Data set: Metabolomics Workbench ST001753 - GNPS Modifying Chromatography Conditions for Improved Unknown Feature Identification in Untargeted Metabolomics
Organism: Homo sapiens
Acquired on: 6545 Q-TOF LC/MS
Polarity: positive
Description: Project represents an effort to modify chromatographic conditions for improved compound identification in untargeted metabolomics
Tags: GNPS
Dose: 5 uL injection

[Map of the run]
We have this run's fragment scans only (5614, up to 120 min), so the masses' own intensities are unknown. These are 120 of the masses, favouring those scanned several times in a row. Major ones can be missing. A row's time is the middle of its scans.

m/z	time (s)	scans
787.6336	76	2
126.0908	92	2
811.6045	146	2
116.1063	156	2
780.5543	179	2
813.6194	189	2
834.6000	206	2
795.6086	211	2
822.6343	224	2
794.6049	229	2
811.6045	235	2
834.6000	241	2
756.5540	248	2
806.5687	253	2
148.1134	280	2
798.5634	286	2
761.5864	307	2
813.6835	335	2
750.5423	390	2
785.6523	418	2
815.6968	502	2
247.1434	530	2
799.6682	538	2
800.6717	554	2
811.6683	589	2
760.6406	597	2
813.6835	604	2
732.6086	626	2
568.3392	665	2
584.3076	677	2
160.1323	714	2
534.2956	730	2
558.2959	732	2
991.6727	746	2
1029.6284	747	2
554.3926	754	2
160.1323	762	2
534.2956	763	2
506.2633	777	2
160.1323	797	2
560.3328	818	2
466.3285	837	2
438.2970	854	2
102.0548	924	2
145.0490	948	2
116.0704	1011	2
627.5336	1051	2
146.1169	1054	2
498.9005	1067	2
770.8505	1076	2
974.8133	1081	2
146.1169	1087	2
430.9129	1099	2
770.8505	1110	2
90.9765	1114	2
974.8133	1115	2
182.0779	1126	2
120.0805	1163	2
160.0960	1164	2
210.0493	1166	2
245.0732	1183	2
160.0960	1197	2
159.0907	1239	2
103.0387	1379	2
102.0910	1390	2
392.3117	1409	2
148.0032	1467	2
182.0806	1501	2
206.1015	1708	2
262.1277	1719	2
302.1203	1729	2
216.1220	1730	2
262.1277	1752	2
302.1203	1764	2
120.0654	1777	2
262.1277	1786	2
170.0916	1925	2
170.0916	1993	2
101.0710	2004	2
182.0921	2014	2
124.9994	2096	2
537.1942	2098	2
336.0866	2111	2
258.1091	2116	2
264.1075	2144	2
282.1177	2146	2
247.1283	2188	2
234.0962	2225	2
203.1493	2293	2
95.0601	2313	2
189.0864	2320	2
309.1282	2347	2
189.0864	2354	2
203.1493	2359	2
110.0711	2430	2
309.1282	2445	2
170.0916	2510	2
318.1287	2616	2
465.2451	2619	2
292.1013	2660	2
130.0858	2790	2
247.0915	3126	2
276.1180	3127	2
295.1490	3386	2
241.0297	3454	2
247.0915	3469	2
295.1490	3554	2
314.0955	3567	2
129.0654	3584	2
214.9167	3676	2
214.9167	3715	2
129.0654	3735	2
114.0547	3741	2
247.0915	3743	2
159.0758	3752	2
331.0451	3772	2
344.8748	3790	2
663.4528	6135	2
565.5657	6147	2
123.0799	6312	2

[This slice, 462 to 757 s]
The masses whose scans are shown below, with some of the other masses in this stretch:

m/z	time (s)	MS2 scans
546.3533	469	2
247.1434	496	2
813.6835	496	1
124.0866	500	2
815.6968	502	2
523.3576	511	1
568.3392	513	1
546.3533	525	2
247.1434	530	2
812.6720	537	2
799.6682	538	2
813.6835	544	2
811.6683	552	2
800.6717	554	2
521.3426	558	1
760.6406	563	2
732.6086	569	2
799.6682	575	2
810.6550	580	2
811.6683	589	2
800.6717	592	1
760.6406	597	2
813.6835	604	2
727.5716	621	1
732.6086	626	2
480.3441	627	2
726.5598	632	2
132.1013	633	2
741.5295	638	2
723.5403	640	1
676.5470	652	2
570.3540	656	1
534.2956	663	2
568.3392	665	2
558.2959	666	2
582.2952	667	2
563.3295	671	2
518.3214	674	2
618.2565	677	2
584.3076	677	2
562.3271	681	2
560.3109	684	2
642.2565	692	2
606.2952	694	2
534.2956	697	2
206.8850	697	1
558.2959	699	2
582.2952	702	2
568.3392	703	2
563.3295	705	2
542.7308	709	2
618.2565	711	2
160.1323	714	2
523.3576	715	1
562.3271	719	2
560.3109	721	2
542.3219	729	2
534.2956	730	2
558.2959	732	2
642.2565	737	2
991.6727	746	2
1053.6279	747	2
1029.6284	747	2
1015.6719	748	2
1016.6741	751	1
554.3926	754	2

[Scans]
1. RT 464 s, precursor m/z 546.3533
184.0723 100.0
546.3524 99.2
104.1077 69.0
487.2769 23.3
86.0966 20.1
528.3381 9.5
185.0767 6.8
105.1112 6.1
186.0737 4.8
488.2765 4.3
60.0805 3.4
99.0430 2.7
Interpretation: Ion formula probably C26H54NNaO7P+. Confidence 0.67.
Annotated peaks:
546.3524 precursor
528.3381 C26H52NNaO6P+ (loss of H2O)
488.2765 C22H44NNaO7P+ (loss of C4H10)
487.2769 C23H45NaO7P+ (loss of C3H9N)
186.0737 C6H13NNaO4+
104.1077 C5H14NO+
86.0966 C5H12N+

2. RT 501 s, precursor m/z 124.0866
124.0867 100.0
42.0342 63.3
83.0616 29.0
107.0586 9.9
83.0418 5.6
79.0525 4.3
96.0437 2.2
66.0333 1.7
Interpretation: Composition C6H10N3+; not identified further. A better scan would help confirm this. Confidence 0.96.
Annotated peaks:
124.0867 precursor
42.0342 C2H4N+ (loss of C4H6N2)

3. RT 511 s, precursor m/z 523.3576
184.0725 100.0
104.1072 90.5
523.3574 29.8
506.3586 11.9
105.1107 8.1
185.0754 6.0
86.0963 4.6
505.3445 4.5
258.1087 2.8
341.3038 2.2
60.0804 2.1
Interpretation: Ion formula probably C26H53NO7P+. The selected precursor is its M+1 isotope peak. Confidence 0.88.

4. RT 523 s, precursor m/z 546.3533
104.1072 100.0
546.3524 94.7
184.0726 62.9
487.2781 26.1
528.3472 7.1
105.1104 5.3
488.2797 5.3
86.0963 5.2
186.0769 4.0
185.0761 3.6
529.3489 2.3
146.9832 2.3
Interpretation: Likely the lipid LPC 18:0 (C26H54NO7P, [M+Na]+). Another ion of the same compound would help confirm this. Confidence 0.84.
Annotated peaks:
546.3524 precursor
487.2781 C23H45NaO7P+ (loss of C3H9N)
104.1072 C5H14NO+
86.0963 C5H12N+

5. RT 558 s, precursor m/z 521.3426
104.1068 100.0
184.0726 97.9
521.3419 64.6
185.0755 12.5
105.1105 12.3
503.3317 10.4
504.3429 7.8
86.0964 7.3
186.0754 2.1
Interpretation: Tentatively the lipid LPC 18:2 (C26H50NO7P, [M+H]+). The selected precursor is its M+1 isotope peak. Confidence 0.67.

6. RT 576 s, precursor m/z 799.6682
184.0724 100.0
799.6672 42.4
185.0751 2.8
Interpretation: [M+H]+ of SM 41:2;O2, C46H91N2O6P. Confidence 0.99.
Annotated peaks:
799.6672 precursor
184.0724 C5H15NO4P+

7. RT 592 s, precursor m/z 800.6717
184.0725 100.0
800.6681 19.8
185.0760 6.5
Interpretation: Likely the lipid SM 41:2;O2 (C46H91N2O6P, [M+H]+). The selected precursor is its M+1 isotope peak. Confidence 0.74.

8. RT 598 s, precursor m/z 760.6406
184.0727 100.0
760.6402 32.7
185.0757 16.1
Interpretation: [M+H]+ of SM 38:1;O2, C43H87N2O6P. The selected precursor is its M+1 isotope peak. Confidence 0.92.

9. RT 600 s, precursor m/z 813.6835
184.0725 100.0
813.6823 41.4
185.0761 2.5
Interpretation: Likely the lipid SM 42:2;O2 (C47H93N2O6P, [M+H]+). Confidence 0.86.
Annotated peaks:
813.6823 precursor
184.0725 C5H15NO4P+

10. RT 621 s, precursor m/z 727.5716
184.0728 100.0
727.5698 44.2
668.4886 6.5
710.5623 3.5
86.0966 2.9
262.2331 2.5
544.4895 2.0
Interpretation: Fragments are those of a sphingomyelin. Mass fits SM 36:3;O2, C41H79N2O6P, as [M+H]+.
Annotated peaks:
727.5698 precursor
184.0728 C5H15NO4P+

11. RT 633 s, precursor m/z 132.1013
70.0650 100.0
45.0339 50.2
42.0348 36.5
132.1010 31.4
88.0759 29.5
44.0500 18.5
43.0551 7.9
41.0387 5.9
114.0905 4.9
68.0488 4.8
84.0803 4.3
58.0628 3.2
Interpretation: [M+H]+ of C6H13NO2. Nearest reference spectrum 4-(2-Hydroxyethyl)morpholine, OCCN1CCOCC1; the fit is partial, so an isomer is as likely.
Annotated peaks:
132.1010 precursor
114.0905 C6H12NO+ (loss of H2O)
88.0759 C4H10NO+ (loss of C2H4O)
84.0803 C5H10N+ (loss of CH4O2)
70.0650 C4H8N+ (loss of C2H6O2)
68.0488 C4H6N+
45.0339 C2H5O+ (loss of C4H9NO)
44.0500 C2H6N+ (loss of C4H8O2)
43.0551 C3H7+ (loss of C3H7NO2)
42.0348 C2H4N+ (loss of C4H10O2)
41.0387 C3H5+ (loss of C3H9NO2)

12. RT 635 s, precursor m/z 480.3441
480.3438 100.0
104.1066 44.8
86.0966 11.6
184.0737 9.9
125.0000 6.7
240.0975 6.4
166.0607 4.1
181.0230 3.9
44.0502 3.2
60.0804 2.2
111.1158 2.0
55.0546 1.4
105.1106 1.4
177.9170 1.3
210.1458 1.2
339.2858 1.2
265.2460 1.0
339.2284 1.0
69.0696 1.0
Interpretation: Composition C24H51NO6P+; not identified further. Confidence 1.00.
Annotated peaks:
480.3438 precursor
240.0975 C8H19NO5P+
184.0737 C5H15NO4P+
125.0000 C2H6O4P+
111.1158 C8H15+
104.1066 C5H14NO+
86.0966 C5H12N+
60.0804 C3H10N+
44.0502 C2H6N+

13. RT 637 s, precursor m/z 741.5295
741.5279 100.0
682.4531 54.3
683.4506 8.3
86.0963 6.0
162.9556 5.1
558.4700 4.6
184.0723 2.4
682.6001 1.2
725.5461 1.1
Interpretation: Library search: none. No confident formula. Neutral losses: C3H9N to 682.4531. Small ions: 86.0963 C5H12N+.

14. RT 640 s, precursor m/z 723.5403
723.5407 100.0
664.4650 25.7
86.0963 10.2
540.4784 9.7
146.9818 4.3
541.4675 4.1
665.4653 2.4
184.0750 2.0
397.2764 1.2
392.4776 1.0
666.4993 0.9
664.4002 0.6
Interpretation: [M+Na]+ of SM 34:2;O2, C39H77N2O6P. Confidence 0.94.
Annotated peaks:
723.5407 precursor
665.4653 C35H67N2NaO6P+ (loss of C4H10)
664.4650 C36H68NNaO6P+ (loss of C3H9N)
540.4784 C36H62NO2+
184.0750 C12H10NO+
146.9818 C2H5NaO4P+
86.0963 C5H12N+

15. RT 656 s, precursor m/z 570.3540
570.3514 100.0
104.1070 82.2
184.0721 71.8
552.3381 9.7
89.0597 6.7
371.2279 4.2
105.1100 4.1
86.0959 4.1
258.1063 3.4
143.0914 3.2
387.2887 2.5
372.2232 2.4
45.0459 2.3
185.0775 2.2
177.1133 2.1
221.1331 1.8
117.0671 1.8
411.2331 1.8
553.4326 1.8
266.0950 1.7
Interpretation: LPC 22:5, C30H52NO7P, [M+H]+; lysophosphatidylcholine by its class-specific fragments.
Annotated peaks:
570.3514 precursor
184.0721 C5H15NO4P+
104.1070 C5H14NO+
86.0959 C5H12N+

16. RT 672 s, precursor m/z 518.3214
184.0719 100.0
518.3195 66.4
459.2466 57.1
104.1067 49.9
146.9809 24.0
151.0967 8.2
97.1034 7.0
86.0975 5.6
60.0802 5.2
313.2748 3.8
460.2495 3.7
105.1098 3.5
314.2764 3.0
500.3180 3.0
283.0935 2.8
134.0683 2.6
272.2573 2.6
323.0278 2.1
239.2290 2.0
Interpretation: Composition C24H50NNaO7P+; not identified further. Confidence 1.00.
Annotated peaks:
518.3195 precursor
459.2466 C21H41NaO7P+ (loss of C3H9N)
151.0967 C6H15O4+
146.9809 C2H5NaO4P+
104.1067 C5H14NO+
60.0802 C3H10N+

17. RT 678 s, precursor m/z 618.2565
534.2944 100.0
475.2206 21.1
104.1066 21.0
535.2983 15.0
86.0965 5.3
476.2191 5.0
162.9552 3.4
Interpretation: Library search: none. No confident formula. Small ions: 104.1066 C5H14NO+, 86.0965 C5H12N+. Possible markers: 104.1066 (choline).

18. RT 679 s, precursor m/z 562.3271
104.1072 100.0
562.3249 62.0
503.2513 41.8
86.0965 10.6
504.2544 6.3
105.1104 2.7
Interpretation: Likely the lipid LPC 18:0 (C26H54NO7P, [M+K]+). Confidence 0.86.
Annotated peaks:
562.3249 precursor
503.2513 C23H45KO7P+ (loss of C3H9N)
104.1072 C5H14NO+
86.0965 C5H12N+

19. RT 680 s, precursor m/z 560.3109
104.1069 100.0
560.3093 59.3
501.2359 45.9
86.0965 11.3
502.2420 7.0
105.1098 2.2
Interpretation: Likely the lipid LPC 18:1 (C26H52NO7P, [M+K]+). Confidence 0.89.
Annotated peaks:
560.3093 precursor
501.2359 C23H43KO7P+ (loss of C3H9N)
104.1069 C5H14NO+
86.0965 C5H12N+

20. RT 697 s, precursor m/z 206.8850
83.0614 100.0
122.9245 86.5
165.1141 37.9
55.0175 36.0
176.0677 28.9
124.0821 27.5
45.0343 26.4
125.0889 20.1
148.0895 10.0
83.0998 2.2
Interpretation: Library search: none. No confident formula.

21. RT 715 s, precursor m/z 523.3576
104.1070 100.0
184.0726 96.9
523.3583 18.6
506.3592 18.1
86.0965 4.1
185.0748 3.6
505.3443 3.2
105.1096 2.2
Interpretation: Composition C26H53NO7P+; not identified further. The selected precursor is its M+1 isotope peak. Confidence 0.94.

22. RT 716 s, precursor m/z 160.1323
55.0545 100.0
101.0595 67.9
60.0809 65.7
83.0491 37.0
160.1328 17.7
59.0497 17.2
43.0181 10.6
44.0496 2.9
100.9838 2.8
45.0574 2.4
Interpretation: Composition C8H18NO2+; not identified further. Confidence 1.00.
Annotated peaks:
160.1328 precursor
101.0595 C5H9O2+ (loss of C3H9N)
83.0491 C5H7O+
60.0809 C3H10N+ (loss of C5H8O2)
59.0497 C3H7O+ (loss of C5H11NO)
55.0545 C4H7+ (loss of C4H11NO2)
43.0181 C2H3O+ (loss of C6H15NO)

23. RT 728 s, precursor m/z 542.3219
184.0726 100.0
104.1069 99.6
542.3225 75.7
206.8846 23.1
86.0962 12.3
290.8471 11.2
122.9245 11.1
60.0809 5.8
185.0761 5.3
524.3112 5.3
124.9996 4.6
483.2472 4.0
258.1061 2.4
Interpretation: C28H48NO7P, seen as [M+H]+: LPC 20:5. The chain is known only by its carbons and double bonds.
Annotated peaks:
542.3225 precursor
524.3112 C28H47NO6P+ (loss of H2O)
184.0726 C5H15NO4P+
124.9996 C2H6O4P+
104.1069 C5H14NO+
86.0962 C5H12N+
60.0809 C3H10N+

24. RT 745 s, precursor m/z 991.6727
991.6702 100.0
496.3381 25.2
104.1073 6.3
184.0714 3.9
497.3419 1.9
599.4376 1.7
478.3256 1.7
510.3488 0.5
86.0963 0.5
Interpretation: Composition C48H101N2O14P2+; not identified further. Confidence 0.99.
Annotated peaks:
991.6702 precursor
104.1073 C5H14NO+

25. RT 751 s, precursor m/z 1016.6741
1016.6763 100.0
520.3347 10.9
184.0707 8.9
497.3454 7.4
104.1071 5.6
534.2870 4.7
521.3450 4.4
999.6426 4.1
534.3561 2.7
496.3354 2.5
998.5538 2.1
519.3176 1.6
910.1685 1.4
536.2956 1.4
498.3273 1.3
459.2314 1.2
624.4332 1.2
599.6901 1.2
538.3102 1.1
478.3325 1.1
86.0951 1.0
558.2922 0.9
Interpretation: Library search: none. No confident formula. Neutral losses: NH3 to 999.6426. Small ions: 104.1071 C5H14NO+, 86.0951 C5H12N+. Possible markers: 104.1071 (choline).

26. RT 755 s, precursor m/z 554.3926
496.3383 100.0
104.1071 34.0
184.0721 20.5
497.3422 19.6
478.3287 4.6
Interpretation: Ion C26H57N3O7P+, likely [M+NH4]+ of C26H53N2O7P; structure open. Confidence 0.70.
Annotated peaks:
496.3383 C24H51NO7P+ (loss of C2H6N2)
478.3287 C24H49NO6P+ (loss of C2H8N2O)
104.1071 C5H14NO+

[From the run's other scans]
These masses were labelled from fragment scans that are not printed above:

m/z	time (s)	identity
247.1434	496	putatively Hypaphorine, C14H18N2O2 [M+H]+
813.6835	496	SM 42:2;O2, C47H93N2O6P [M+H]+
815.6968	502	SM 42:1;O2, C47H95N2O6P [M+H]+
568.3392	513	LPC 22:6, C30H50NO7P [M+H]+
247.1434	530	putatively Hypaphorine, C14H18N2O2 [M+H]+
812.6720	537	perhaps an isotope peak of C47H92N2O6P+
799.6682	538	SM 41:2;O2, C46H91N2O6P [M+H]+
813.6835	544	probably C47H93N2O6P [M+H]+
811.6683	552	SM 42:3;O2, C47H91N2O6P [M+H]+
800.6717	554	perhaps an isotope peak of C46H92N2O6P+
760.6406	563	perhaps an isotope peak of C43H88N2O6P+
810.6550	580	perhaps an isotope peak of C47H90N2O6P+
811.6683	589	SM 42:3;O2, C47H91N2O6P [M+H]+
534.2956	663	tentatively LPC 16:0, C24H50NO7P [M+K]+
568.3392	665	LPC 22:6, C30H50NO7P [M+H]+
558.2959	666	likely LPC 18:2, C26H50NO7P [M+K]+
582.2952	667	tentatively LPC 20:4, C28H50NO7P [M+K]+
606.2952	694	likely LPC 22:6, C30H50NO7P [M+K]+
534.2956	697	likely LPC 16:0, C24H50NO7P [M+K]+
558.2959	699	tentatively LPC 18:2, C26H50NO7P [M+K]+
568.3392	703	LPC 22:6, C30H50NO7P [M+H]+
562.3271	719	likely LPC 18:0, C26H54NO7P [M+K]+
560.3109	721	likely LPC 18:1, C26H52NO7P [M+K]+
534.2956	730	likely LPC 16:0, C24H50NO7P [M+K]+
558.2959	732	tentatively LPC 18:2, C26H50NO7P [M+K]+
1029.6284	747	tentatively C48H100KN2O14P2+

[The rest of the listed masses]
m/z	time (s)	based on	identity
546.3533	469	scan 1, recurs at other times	tentatively C26H54NNaO7P+ (perhaps background, or a peak's tail)
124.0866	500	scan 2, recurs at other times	probably C6H10N3+ (perhaps background, or a peak's tail)
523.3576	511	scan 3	perhaps an isotope peak of C26H53NO7P+
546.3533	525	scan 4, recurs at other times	likely LPC 18:0, C26H54NO7P [M+Na]+ (perhaps background, or a peak's tail)
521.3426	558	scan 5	perhaps an isotope peak of C26H51NO7P+
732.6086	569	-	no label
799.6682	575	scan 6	SM 41:2;O2, C46H91N2O6P [M+H]+
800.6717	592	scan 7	perhaps an isotope peak of C46H92N2O6P+
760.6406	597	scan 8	perhaps an isotope peak of C43H88N2O6P+
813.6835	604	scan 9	likely SM 42:2;O2, C47H93N2O6P [M+H]+
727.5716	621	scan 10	SM 36:3;O2, C41H79N2O6P [M+H]+
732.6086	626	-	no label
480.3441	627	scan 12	C24H51NO6P+
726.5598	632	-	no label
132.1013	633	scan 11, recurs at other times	tentatively 4-(2-Hydroxyethyl)morpholine or an isomer, C6H13NO2 [M+H]+, usually a lab contaminant (perhaps background, or a peak's tail)
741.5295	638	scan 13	no label
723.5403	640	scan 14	SM 34:2;O2, C39H77N2O6P [M+Na]+
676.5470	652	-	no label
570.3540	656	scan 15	LPC 22:5, C30H52NO7P [M+H]+
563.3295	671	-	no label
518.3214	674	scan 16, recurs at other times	C24H50NNaO7P+ (perhaps background, or a peak's tail)
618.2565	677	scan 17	no label
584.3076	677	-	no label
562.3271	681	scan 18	likely LPC 18:0, C26H54NO7P [M+K]+
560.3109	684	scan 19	likely LPC 18:1, C26H52NO7P [M+K]+
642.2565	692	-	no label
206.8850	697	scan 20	no label
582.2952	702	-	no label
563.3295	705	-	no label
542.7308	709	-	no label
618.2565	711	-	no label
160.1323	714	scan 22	C8H18NO2+
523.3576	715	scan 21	perhaps an isotope peak of C26H53NO7P+
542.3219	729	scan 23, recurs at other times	putatively LPC 20:5, C28H48NO7P [M+H]+ (perhaps background, or a peak's tail)
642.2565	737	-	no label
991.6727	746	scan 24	C48H101N2O14P2+
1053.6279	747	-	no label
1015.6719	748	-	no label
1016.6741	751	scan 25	no label
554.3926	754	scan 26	probably C26H53N2O7P [M+NH4]+